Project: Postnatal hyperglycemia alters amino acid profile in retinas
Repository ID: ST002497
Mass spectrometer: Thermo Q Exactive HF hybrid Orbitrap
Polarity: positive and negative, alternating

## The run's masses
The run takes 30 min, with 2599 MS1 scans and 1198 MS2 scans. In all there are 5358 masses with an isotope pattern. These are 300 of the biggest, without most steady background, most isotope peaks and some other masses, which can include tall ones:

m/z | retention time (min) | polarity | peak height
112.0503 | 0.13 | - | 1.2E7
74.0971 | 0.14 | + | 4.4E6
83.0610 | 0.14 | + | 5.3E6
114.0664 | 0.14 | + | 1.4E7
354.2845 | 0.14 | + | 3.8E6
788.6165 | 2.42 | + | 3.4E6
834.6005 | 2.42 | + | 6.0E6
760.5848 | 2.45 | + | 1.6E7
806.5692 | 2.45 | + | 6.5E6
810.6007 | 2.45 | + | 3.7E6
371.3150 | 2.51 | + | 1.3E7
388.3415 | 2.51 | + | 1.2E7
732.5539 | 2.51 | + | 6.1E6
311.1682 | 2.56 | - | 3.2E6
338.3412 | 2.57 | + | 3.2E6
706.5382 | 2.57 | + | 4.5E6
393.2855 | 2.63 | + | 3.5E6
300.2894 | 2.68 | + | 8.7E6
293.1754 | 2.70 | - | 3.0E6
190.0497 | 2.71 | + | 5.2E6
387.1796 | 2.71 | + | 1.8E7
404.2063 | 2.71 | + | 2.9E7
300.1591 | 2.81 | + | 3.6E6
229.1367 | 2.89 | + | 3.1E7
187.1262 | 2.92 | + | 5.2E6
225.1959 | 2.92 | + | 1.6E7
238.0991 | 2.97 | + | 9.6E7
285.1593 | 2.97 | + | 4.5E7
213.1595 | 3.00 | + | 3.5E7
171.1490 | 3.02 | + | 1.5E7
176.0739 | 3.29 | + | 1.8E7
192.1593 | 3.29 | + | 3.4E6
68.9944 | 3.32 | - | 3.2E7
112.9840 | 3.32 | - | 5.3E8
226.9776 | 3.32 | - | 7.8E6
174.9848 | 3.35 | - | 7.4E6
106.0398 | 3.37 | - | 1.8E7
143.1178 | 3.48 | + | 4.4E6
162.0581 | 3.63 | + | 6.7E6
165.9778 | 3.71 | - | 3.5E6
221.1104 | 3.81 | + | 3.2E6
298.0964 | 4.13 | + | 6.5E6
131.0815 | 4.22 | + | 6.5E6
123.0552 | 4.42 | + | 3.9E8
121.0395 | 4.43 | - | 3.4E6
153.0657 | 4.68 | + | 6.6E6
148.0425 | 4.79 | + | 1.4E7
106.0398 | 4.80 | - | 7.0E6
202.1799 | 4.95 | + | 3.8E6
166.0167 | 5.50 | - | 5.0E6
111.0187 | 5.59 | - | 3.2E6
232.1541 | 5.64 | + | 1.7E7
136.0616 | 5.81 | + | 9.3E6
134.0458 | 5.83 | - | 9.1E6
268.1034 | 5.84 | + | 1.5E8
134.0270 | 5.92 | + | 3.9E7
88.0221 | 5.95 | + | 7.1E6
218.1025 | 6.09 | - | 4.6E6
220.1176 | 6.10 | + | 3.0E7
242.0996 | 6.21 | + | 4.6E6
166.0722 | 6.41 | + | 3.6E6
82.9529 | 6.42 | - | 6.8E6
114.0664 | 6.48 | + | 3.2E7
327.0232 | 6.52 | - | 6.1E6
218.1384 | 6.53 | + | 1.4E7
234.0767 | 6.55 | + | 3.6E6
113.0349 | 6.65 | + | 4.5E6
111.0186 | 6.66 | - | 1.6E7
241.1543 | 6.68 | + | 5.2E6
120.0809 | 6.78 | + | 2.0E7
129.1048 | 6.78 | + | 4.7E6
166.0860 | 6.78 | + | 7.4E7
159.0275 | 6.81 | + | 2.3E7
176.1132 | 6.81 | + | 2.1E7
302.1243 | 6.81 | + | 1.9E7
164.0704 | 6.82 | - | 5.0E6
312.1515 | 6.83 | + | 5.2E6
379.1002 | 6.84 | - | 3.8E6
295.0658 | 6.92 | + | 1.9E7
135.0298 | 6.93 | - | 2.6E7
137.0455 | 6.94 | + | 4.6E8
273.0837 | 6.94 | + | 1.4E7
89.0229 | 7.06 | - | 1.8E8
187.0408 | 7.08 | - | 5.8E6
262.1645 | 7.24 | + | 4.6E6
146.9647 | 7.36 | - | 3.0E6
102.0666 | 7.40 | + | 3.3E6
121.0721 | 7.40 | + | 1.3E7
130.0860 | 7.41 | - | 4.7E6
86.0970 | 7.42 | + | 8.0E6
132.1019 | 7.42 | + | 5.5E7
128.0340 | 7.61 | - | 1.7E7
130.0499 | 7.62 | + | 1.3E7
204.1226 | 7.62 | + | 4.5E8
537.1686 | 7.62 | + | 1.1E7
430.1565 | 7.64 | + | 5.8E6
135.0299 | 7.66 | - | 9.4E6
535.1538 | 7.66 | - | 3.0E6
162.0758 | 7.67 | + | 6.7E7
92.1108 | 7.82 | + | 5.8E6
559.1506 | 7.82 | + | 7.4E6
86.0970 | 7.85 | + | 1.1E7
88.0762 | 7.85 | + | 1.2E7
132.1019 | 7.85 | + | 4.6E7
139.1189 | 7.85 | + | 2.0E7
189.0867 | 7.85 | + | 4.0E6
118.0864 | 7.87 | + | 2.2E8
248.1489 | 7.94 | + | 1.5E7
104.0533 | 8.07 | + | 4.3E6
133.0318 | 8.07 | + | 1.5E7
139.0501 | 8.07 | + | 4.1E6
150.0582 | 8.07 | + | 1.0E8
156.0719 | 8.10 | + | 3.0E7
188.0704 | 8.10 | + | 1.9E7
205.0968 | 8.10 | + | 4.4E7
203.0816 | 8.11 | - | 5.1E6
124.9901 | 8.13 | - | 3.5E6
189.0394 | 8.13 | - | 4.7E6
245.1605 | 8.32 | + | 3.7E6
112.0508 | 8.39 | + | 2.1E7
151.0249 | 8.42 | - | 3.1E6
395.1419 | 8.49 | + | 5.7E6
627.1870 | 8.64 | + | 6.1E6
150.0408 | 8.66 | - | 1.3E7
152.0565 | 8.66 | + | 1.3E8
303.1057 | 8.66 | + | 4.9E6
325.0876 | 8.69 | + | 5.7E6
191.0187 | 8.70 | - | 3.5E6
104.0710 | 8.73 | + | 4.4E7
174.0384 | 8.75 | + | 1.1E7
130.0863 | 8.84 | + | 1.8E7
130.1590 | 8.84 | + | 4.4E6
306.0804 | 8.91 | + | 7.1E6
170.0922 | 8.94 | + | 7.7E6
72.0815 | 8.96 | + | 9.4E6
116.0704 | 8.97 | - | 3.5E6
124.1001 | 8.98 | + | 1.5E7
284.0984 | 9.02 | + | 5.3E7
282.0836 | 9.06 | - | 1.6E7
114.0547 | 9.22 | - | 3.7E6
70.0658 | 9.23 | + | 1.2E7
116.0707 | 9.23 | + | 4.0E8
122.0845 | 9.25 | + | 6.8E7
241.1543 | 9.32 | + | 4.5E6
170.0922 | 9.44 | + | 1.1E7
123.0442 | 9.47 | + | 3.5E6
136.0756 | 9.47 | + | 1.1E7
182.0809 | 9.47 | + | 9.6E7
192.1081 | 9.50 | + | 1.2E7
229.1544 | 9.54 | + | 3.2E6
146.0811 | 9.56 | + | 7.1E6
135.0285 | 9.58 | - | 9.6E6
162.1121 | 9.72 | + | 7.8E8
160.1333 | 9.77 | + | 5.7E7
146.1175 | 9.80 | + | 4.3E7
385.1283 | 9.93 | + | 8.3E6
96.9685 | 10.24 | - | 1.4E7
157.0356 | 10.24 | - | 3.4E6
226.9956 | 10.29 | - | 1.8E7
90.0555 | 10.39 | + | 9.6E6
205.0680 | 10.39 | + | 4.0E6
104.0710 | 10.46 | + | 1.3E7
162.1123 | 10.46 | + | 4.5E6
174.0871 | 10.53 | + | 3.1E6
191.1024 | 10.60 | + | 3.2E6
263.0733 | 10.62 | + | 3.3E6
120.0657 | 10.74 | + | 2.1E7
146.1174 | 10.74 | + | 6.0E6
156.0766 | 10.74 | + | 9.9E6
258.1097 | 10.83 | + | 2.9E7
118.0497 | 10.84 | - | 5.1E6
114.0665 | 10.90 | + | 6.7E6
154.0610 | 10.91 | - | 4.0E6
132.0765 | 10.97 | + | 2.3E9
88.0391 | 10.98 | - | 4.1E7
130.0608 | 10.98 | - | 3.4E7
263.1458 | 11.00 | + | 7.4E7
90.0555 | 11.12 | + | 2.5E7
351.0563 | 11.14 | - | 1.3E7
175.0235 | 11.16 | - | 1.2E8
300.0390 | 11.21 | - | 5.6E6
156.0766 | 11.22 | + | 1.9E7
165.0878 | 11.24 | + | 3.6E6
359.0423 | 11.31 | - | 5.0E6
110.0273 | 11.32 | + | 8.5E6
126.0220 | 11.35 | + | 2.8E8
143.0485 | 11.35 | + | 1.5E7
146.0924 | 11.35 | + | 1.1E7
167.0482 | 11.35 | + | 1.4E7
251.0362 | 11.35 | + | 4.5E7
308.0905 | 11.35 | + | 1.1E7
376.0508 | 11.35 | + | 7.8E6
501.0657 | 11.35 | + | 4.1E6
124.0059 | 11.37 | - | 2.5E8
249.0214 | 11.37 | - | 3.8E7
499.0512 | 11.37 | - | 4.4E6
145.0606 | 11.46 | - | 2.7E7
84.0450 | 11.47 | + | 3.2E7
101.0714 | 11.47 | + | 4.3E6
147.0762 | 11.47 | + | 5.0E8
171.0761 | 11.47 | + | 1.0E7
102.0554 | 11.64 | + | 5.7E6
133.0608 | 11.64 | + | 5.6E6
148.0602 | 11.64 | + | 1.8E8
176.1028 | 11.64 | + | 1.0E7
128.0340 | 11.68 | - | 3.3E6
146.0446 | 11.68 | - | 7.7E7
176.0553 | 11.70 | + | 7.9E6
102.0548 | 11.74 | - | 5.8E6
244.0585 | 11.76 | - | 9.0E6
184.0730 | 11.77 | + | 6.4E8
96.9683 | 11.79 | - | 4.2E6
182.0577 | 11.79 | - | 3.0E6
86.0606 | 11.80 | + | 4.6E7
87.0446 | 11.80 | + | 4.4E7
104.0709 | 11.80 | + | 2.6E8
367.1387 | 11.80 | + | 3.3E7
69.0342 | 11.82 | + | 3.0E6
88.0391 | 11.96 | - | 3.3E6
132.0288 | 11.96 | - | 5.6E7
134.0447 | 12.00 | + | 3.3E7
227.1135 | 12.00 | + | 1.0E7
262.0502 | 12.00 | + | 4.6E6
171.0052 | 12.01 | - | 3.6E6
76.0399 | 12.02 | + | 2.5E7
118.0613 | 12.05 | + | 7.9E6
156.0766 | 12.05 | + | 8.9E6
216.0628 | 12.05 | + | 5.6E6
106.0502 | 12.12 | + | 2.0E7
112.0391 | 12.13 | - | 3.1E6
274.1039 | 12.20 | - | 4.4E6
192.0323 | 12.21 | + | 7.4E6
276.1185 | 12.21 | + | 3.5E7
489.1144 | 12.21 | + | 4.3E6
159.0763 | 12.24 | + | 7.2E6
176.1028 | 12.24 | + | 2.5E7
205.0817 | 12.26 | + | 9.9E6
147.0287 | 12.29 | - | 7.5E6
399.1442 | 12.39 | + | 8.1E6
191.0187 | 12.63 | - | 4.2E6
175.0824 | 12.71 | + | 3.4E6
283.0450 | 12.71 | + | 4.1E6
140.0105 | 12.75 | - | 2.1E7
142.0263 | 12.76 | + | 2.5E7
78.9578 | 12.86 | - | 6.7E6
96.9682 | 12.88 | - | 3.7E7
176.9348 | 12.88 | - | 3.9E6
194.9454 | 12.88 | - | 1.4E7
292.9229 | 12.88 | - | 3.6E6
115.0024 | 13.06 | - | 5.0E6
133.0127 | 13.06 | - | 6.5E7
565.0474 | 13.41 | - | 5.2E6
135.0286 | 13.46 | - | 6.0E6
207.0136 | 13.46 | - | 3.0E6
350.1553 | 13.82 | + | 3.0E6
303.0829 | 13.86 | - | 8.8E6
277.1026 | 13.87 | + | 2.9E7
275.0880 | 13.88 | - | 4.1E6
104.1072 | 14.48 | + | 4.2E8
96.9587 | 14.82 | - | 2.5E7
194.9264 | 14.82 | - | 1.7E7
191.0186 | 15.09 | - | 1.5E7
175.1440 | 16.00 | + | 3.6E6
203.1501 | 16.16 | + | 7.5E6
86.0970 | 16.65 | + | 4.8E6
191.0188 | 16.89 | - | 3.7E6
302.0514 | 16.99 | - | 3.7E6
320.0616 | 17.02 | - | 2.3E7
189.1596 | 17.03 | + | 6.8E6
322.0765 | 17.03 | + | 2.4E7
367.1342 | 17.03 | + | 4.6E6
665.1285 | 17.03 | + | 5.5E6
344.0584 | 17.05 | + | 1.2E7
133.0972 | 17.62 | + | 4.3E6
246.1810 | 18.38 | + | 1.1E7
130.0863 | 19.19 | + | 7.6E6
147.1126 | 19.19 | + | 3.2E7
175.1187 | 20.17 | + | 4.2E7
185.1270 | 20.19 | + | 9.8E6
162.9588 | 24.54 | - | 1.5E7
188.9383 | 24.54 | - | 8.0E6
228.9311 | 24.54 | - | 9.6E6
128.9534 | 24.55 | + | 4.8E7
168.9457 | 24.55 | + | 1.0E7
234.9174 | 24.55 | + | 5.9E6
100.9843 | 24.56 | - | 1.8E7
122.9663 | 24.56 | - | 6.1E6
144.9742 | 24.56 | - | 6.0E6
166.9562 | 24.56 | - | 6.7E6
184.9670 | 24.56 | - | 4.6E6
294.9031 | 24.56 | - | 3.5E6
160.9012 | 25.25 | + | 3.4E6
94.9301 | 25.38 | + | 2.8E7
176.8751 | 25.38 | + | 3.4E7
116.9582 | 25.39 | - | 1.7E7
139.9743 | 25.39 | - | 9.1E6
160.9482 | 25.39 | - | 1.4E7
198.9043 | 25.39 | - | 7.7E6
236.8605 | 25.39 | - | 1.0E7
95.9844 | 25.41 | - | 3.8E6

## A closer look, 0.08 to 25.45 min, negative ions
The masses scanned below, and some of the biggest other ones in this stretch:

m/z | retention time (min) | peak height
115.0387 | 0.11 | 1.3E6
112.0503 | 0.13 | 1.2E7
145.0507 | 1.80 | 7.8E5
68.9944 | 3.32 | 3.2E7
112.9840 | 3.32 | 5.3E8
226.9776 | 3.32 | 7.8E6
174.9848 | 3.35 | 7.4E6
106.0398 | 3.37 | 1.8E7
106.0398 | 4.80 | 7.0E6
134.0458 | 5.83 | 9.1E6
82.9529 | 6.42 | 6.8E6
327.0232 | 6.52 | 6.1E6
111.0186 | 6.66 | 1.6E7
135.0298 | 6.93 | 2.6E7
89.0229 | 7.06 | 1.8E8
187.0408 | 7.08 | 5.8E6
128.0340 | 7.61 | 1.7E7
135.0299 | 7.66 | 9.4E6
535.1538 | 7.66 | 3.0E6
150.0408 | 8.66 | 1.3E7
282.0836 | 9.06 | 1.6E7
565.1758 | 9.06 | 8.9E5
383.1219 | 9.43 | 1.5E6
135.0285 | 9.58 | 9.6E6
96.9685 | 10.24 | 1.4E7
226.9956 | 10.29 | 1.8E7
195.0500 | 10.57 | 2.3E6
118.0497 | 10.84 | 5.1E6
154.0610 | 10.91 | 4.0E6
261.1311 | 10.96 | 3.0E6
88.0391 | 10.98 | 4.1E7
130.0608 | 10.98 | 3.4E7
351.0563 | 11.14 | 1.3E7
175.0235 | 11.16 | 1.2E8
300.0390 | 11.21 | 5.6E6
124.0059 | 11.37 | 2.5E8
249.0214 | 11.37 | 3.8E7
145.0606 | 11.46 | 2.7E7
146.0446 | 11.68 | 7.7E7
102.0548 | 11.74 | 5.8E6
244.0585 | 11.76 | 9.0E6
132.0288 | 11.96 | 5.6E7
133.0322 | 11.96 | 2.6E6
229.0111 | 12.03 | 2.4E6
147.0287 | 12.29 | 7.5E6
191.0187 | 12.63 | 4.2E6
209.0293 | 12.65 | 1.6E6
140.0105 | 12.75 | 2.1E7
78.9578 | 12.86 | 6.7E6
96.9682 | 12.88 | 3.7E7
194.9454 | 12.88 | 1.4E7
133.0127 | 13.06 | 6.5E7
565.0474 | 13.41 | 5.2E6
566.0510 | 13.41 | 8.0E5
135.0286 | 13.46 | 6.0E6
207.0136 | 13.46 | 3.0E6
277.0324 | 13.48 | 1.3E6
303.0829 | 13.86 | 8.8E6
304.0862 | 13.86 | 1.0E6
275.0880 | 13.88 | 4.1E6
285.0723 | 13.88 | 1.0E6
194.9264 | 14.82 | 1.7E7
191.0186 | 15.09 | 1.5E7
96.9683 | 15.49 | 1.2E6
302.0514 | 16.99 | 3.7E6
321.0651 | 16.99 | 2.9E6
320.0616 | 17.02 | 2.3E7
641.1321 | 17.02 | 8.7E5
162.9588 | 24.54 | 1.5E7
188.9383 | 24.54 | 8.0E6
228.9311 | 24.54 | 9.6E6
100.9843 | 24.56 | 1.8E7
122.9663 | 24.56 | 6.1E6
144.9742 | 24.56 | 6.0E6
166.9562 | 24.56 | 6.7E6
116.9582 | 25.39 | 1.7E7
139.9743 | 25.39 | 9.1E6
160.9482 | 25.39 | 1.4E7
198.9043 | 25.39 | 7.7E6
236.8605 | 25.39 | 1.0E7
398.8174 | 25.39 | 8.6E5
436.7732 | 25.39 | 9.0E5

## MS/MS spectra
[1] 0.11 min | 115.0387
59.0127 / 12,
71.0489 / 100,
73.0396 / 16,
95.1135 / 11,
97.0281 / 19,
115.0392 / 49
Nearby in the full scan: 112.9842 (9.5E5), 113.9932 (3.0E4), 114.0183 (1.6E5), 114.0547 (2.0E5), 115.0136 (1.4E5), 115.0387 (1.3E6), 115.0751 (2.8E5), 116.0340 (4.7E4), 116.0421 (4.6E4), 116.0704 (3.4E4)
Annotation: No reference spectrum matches. Formula: undetermined. Neutral losses: H2O to 97.0281, CO2 to 71.0489.

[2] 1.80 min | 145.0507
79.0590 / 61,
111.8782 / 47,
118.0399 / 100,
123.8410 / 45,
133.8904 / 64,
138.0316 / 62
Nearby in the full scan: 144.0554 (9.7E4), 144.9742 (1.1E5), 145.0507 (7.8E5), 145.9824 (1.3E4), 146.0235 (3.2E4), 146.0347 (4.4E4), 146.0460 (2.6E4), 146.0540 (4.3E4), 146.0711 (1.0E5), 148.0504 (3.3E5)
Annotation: Tentative composition C6H9O4-. Some main peaks are unassigned, so the spectrum may be mixed.

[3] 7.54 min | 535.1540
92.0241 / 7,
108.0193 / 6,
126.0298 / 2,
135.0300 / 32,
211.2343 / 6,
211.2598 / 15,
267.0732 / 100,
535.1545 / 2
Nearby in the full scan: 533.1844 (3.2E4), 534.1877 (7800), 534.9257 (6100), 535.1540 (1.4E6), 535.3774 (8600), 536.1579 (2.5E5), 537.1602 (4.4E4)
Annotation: Composition C20H23N8O10-; not identified further. Estimated probability 0.98.
Peak assignments:
- 535.1545 = C20H23N8O10- (precursor)
- 135.0300 = C4H7O5-

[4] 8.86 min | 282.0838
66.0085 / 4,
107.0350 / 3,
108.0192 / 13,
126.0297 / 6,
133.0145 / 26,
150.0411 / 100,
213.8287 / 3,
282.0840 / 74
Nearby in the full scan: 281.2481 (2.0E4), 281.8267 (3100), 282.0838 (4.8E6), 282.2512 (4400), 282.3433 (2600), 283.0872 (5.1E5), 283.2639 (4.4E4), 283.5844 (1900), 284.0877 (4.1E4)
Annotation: Guanosine, C10H13N5O5, [M-H]-, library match (level 2). SMILES N=c1nc(O)c2ncn(C3OC(CO)C(O)C3O)c2[nH]1.
Peak assignments:
- 282.0840 = C10H12N5O5- (precursor)
- 150.0411 = C4H8NO5- (C6H4N4 lost)
- 133.0145 = C4H5O5- (C6H7N5 lost)
- 107.0350 = C3H7O4- (C7H5N5O lost)

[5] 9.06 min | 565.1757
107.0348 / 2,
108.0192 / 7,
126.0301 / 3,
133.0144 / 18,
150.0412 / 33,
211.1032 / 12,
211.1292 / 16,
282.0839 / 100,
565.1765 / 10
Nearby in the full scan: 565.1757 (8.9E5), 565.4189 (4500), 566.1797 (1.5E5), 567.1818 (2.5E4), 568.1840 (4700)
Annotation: This mass peaks at the same time as that of scan 4, and the two masses fit one molecule, C10H13N5O5, as [M-H]- there and [2M-H]- here. The ion is then C20H25N10O10-.
Peak assignments:
- 565.1765 = C20H25N10O10- (precursor)
- 282.0839 = C9H16NO9-
- 150.0412 = C4H8NO5-
- 133.0144 = C4H5O5-

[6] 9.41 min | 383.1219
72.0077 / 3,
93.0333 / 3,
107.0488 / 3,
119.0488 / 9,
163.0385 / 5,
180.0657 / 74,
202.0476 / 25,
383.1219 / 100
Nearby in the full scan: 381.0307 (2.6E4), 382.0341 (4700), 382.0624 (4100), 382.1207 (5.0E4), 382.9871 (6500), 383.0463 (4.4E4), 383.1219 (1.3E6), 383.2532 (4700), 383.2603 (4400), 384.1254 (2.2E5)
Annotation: Composition C18H20N2NaO6-; not identified further. Another ion of the same compound would help confirm this. Estimated probability 0.97.
Peak assignments:
- 383.1219 = C18H20N2NaO6- (precursor)
- 180.0657 = C7H11NNaO3-
- 163.0385 = C7H8NaO3-
- 119.0488 = C6H8NaO-

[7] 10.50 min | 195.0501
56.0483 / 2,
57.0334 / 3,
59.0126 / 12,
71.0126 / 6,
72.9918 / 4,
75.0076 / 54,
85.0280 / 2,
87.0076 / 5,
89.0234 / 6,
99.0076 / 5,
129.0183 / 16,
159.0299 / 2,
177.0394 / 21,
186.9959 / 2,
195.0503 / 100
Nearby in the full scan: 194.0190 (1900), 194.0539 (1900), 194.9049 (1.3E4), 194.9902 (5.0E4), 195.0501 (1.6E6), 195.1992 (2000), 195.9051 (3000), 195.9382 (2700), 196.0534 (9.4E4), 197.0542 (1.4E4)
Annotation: Tentative composition C6H11O7-. This spectrum alone may not be enough to confirm it.

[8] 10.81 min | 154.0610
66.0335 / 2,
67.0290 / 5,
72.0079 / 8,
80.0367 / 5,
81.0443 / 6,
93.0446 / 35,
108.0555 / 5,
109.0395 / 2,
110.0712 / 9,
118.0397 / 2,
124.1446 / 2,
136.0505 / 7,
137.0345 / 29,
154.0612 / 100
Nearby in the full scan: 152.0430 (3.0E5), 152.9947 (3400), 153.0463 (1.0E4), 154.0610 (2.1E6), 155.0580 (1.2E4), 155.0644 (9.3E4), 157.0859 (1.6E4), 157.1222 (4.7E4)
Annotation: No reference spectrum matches. Formula: undetermined. Neutral losses: NH3 to 137.0345, H2O to 136.0505, CO2 to 110.0712, CH2O2 to 108.0555.

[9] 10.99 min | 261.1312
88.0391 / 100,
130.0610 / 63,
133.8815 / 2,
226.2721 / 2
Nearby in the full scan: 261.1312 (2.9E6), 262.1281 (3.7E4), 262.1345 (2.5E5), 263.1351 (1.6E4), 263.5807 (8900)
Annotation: Composition C8H17N6O4-; not identified further. Estimated probability 0.94.

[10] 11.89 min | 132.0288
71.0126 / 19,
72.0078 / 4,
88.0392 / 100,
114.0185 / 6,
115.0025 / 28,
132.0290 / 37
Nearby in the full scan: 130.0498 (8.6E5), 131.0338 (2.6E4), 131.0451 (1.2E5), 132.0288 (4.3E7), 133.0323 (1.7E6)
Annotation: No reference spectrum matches. Formula: undetermined. Neutral losses: NH3 to 115.0025, CO2 to 88.0392.

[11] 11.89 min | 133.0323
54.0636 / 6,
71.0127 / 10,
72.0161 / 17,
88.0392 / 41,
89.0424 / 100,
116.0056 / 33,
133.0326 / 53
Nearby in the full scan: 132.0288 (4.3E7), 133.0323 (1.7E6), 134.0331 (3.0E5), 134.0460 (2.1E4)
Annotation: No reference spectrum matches. Formula: undetermined. Neutral losses: NH3 to 116.0056, CO2 to 89.0424.

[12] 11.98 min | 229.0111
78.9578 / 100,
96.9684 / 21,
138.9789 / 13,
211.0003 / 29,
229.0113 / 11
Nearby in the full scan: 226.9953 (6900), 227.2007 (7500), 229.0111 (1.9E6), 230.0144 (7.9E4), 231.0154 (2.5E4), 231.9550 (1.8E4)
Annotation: Composition C5H10O8P-; not identified further. A better scan would help confirm this.

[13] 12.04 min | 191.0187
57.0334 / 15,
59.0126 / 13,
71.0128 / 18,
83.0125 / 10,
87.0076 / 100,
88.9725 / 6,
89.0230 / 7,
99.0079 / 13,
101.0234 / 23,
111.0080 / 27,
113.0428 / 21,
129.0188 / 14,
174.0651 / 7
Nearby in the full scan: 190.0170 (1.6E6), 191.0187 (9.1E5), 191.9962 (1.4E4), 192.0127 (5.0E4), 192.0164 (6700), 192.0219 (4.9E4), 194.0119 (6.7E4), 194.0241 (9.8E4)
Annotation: C6H7O7-; most likely C6H8O7 as [M-H]-. No structure assigned.

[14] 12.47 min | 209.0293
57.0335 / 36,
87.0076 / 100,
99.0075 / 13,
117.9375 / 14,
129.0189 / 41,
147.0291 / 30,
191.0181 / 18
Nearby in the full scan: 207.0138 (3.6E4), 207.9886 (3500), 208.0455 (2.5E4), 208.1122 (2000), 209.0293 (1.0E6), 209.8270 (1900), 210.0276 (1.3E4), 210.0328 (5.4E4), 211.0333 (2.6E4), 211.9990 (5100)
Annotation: C6H9O8-; most likely C6H10O8 as [M-H]-. No structure assigned.

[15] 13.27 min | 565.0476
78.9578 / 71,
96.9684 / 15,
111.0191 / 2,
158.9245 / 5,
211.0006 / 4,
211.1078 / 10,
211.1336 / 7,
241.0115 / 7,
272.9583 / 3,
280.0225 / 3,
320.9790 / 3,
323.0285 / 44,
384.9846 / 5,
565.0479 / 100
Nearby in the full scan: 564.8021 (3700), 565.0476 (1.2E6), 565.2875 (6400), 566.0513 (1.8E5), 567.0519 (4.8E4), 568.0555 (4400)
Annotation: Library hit: Uridine diphosphate glucose; C15H24N2O17P2; [M-H]-; O=c1ccn(C2OC(COP(=O)(O)OP(=O)(O)OC3OC(CO)C(O)C(O)C3O)C(O)C2O)c(=O)[nH]1. Regioisomers cannot be ruled out by MS2.
Peak assignments:
- 565.0479 = C15H23N2O17P2- (precursor)
- 384.9846 = C9H11N2O11P2- (C6H12O6 lost)
- 323.0285 = C9H12N2O9P-
- 320.9790 = C6H11O11P2-
- 280.0225 = C8H11NO8P-

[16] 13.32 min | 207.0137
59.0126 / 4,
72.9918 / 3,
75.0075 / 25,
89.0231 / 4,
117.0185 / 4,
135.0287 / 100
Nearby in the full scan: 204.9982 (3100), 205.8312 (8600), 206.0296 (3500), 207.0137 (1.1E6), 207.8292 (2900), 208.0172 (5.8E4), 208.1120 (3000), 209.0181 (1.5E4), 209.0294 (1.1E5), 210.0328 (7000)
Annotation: Composition C6H7O8-; not identified further. A better scan would help confirm this.

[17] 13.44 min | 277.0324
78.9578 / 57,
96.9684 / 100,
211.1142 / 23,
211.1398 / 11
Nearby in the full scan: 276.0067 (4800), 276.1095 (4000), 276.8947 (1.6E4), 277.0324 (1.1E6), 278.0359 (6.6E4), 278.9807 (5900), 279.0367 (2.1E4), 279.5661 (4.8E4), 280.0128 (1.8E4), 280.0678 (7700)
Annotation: Tentative composition C6H14O10P-.

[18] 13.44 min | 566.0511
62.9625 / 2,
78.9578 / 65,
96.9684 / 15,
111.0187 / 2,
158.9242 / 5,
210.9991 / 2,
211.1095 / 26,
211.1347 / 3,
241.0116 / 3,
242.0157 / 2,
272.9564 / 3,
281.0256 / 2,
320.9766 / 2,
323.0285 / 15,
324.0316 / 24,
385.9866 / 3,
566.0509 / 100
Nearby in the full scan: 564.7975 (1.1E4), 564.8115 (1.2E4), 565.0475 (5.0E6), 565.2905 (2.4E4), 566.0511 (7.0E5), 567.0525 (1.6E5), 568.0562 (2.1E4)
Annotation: Composition C15H23N2O17P2-; not identified further. The selected precursor is its M+1 isotope peak.

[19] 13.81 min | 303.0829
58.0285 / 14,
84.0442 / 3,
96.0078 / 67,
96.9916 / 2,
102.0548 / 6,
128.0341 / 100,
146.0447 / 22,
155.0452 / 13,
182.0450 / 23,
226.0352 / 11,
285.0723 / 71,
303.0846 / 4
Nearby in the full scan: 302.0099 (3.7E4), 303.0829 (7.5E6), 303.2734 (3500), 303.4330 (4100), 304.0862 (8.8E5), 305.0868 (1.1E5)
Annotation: Likely spaglumic acid, CC(=O)NC(CC(=O)O)C(=O)NC(CCC(=O)O)C(=O)O or a close isomer (C11H16N2O8, [M-H]-).

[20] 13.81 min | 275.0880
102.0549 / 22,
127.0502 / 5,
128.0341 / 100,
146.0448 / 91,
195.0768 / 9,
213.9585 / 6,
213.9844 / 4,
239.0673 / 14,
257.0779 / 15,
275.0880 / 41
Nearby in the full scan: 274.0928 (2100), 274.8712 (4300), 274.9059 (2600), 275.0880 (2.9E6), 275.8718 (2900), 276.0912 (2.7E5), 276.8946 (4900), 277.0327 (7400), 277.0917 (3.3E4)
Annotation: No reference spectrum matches. Formula: undetermined. Neutral losses: H2O to 257.0779, 2 H2O to 239.0673.

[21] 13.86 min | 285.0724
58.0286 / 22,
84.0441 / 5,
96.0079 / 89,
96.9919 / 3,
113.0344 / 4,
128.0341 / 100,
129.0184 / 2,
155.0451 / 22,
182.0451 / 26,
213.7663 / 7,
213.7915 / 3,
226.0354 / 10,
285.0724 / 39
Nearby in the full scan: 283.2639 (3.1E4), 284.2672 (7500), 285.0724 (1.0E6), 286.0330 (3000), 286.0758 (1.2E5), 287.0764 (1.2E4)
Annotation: Comes out with scan 19, and together they fit one molecule, C11H16N2O8, as [M-H]- there and [M-H-H2O]- here. The ion is then C11H13N2O7-.

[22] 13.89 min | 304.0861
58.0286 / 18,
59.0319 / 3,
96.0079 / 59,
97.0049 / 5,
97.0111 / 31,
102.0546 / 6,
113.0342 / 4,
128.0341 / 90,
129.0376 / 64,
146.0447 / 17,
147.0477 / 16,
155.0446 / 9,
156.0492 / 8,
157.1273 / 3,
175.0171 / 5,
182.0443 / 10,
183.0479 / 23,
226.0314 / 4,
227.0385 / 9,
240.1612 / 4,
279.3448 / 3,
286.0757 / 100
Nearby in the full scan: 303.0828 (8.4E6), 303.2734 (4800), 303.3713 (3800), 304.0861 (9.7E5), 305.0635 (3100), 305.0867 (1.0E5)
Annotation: Composition C11H15N2O8-; not identified further. The selected precursor is its M+1 isotope peak.

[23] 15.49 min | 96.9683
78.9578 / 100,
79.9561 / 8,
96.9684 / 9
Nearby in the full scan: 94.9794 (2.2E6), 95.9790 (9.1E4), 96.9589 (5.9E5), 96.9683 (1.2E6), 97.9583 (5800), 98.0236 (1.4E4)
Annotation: Likely inorganic or metal-containing ion. Estimated probability 0.65.

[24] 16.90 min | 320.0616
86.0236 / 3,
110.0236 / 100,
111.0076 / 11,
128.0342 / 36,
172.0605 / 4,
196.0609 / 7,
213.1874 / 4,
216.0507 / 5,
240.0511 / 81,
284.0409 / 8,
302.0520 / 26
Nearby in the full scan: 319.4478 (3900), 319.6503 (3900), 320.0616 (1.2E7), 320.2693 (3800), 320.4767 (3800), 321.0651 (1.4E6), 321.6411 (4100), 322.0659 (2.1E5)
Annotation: Tentative composition C11H14NO10-. Another ion of the same compound would help confirm this.

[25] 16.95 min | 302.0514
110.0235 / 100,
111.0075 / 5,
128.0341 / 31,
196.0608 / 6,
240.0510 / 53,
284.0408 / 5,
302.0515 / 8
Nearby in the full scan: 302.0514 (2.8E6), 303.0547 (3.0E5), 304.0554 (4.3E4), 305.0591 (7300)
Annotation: Appears at about the same time as scan 24, and the two masses fit one molecule, C11H15NO10, as [M-H]- there and [M-H-H2O]- here. The ion is then C11H12NO9-.

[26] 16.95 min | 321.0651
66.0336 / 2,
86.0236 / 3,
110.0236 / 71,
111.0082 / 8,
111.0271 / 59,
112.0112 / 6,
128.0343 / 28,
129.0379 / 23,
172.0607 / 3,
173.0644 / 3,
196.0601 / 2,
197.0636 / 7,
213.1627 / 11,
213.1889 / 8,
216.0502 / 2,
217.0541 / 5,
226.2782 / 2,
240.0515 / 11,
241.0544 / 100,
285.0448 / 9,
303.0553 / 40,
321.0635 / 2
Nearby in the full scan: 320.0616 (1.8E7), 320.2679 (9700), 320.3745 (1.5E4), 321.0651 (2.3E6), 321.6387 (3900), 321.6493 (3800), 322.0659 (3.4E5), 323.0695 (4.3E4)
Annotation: Composition C11H14NO10-; not identified further. The selected precursor is its M+1 isotope peak.

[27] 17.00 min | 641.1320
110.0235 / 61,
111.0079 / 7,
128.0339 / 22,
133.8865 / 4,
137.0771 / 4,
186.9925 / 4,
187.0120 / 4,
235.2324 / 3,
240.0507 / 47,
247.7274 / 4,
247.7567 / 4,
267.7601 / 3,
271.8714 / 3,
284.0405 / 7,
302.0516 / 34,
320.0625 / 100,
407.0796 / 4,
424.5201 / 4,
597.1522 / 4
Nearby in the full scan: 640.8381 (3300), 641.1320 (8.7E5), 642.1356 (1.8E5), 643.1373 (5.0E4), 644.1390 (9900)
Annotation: Elutes with scan 24, and the two masses fit one molecule, C11H15NO10, as [M-H]- there and [2M-H]- here. The ion is then C22H29N2O20-.
Peak assignments:
- 320.0625 = C11H14NO10-
- 302.0516 = C11H12NO9-

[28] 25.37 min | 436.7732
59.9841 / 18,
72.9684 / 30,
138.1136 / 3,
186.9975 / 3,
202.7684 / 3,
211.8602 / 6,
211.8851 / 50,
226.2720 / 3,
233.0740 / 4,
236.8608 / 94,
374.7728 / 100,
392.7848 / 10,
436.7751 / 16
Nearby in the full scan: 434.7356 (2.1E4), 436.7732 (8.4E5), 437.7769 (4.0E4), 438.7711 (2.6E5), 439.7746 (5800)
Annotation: Likely inorganic or metal-containing ion. Estimated probability 0.80.

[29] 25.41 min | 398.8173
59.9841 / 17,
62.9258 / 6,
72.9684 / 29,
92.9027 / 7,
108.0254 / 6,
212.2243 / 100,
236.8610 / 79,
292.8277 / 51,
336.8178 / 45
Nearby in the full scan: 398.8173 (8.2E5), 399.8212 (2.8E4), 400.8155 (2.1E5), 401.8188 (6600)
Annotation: Likely inorganic or metal-containing ion. Estimated probability 0.80.

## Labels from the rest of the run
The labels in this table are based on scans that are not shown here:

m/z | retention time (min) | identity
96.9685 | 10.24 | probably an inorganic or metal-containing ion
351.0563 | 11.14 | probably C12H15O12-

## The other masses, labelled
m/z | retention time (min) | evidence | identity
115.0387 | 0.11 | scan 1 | unknown
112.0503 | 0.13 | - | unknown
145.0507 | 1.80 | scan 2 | tentatively C6H9O4- (the spectrum may be mixed)
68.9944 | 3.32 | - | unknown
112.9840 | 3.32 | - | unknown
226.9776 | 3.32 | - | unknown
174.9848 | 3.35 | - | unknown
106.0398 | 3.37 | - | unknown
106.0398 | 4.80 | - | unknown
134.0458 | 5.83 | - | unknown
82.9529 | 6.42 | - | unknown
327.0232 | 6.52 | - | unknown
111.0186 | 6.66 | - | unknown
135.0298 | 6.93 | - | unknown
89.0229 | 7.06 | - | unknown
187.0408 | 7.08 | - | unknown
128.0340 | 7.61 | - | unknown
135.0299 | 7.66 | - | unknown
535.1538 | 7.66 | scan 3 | C20H23N8O10-
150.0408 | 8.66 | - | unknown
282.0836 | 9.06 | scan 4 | putatively Guanosine, C10H13N5O5 [M-H]-
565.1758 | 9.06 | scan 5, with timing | probably [2M-H]- of the molecule that gives 282.0836 (putatively Guanosine)
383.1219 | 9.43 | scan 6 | probably C18H20N2NaO6-
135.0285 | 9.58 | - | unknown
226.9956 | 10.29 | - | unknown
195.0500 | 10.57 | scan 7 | tentatively C6H11O7-
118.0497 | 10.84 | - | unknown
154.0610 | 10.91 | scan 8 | unknown
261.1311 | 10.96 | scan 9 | C8H17N6O4-
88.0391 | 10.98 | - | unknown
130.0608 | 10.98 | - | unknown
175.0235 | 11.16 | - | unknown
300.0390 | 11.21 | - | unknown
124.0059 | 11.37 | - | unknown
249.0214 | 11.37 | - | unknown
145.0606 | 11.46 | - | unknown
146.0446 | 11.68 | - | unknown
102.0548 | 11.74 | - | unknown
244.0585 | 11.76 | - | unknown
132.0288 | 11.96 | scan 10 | unknown
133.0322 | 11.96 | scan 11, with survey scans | probably an isotope peak of 132.0288
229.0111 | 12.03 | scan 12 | probably C5H10O8P-
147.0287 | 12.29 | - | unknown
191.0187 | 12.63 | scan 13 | probably C6H8O7 [M-H]-
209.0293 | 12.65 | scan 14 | probably C6H10O8 [M-H]-
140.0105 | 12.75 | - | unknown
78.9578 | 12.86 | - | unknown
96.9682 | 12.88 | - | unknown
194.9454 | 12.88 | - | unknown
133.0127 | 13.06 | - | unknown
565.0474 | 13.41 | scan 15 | putatively Uridine diphosphate glucose or an isomer, C15H24N2O17P2 [M-H]-
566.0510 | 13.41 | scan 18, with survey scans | probably an isotope peak of 565.0474
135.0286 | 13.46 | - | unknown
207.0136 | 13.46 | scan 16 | probably C6H7O8-
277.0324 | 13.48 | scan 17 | tentatively C6H14O10P-
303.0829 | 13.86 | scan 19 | likely spaglumic acid or an isomer, C11H16N2O8 [M-H]-
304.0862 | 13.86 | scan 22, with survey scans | probably an isotope peak of 303.0829
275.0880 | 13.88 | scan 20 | unknown
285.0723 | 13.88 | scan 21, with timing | probably [M-H-H2O]- of the molecule that gives 303.0829 (likely spaglumic acid or an isomer)
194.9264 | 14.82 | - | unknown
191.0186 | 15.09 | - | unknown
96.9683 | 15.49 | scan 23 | probably an inorganic or metal-containing ion
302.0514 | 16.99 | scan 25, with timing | probably [M-H-H2O]- of the molecule that gives 320.0616 (tentatively C11H15NO10)
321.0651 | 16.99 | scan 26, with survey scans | probably an isotope peak of 320.0616
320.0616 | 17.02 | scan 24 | tentatively C11H14NO10-, which with 302.0514 and 641.1321 fits [M-H]- of C11H15NO10
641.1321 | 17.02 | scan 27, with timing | probably [2M-H]- of the molecule that gives 320.0616 (tentatively C11H15NO10)
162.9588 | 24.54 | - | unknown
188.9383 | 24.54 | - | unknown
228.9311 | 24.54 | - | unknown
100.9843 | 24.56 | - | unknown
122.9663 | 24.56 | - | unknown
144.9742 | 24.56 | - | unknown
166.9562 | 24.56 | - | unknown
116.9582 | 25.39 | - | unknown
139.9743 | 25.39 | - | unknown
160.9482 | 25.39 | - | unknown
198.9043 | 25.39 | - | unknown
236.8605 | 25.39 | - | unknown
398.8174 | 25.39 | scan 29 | probably an inorganic or metal-containing ion
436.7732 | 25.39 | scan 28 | probably an inorganic or metal-containing ion

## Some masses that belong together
- At 9.06 min, 2 masses probably come from one molecule, putatively Guanosine (C10H13N5O5): 282.0836 [M-H]- and 565.1758 [2M-H]-.
- At 13.86 min, 2 masses probably come from one molecule, likely spaglumic acid or an isomer (C11H16N2O8): 303.0829 [M-H]- and 285.0723 [M-H-H2O]-.
- At 17.02 min, 3 masses probably come from one molecule, C11H15NO10: 320.0616 [M-H]-, 302.0514 [M-H-H2O]- and 641.1321 [2M-H]-.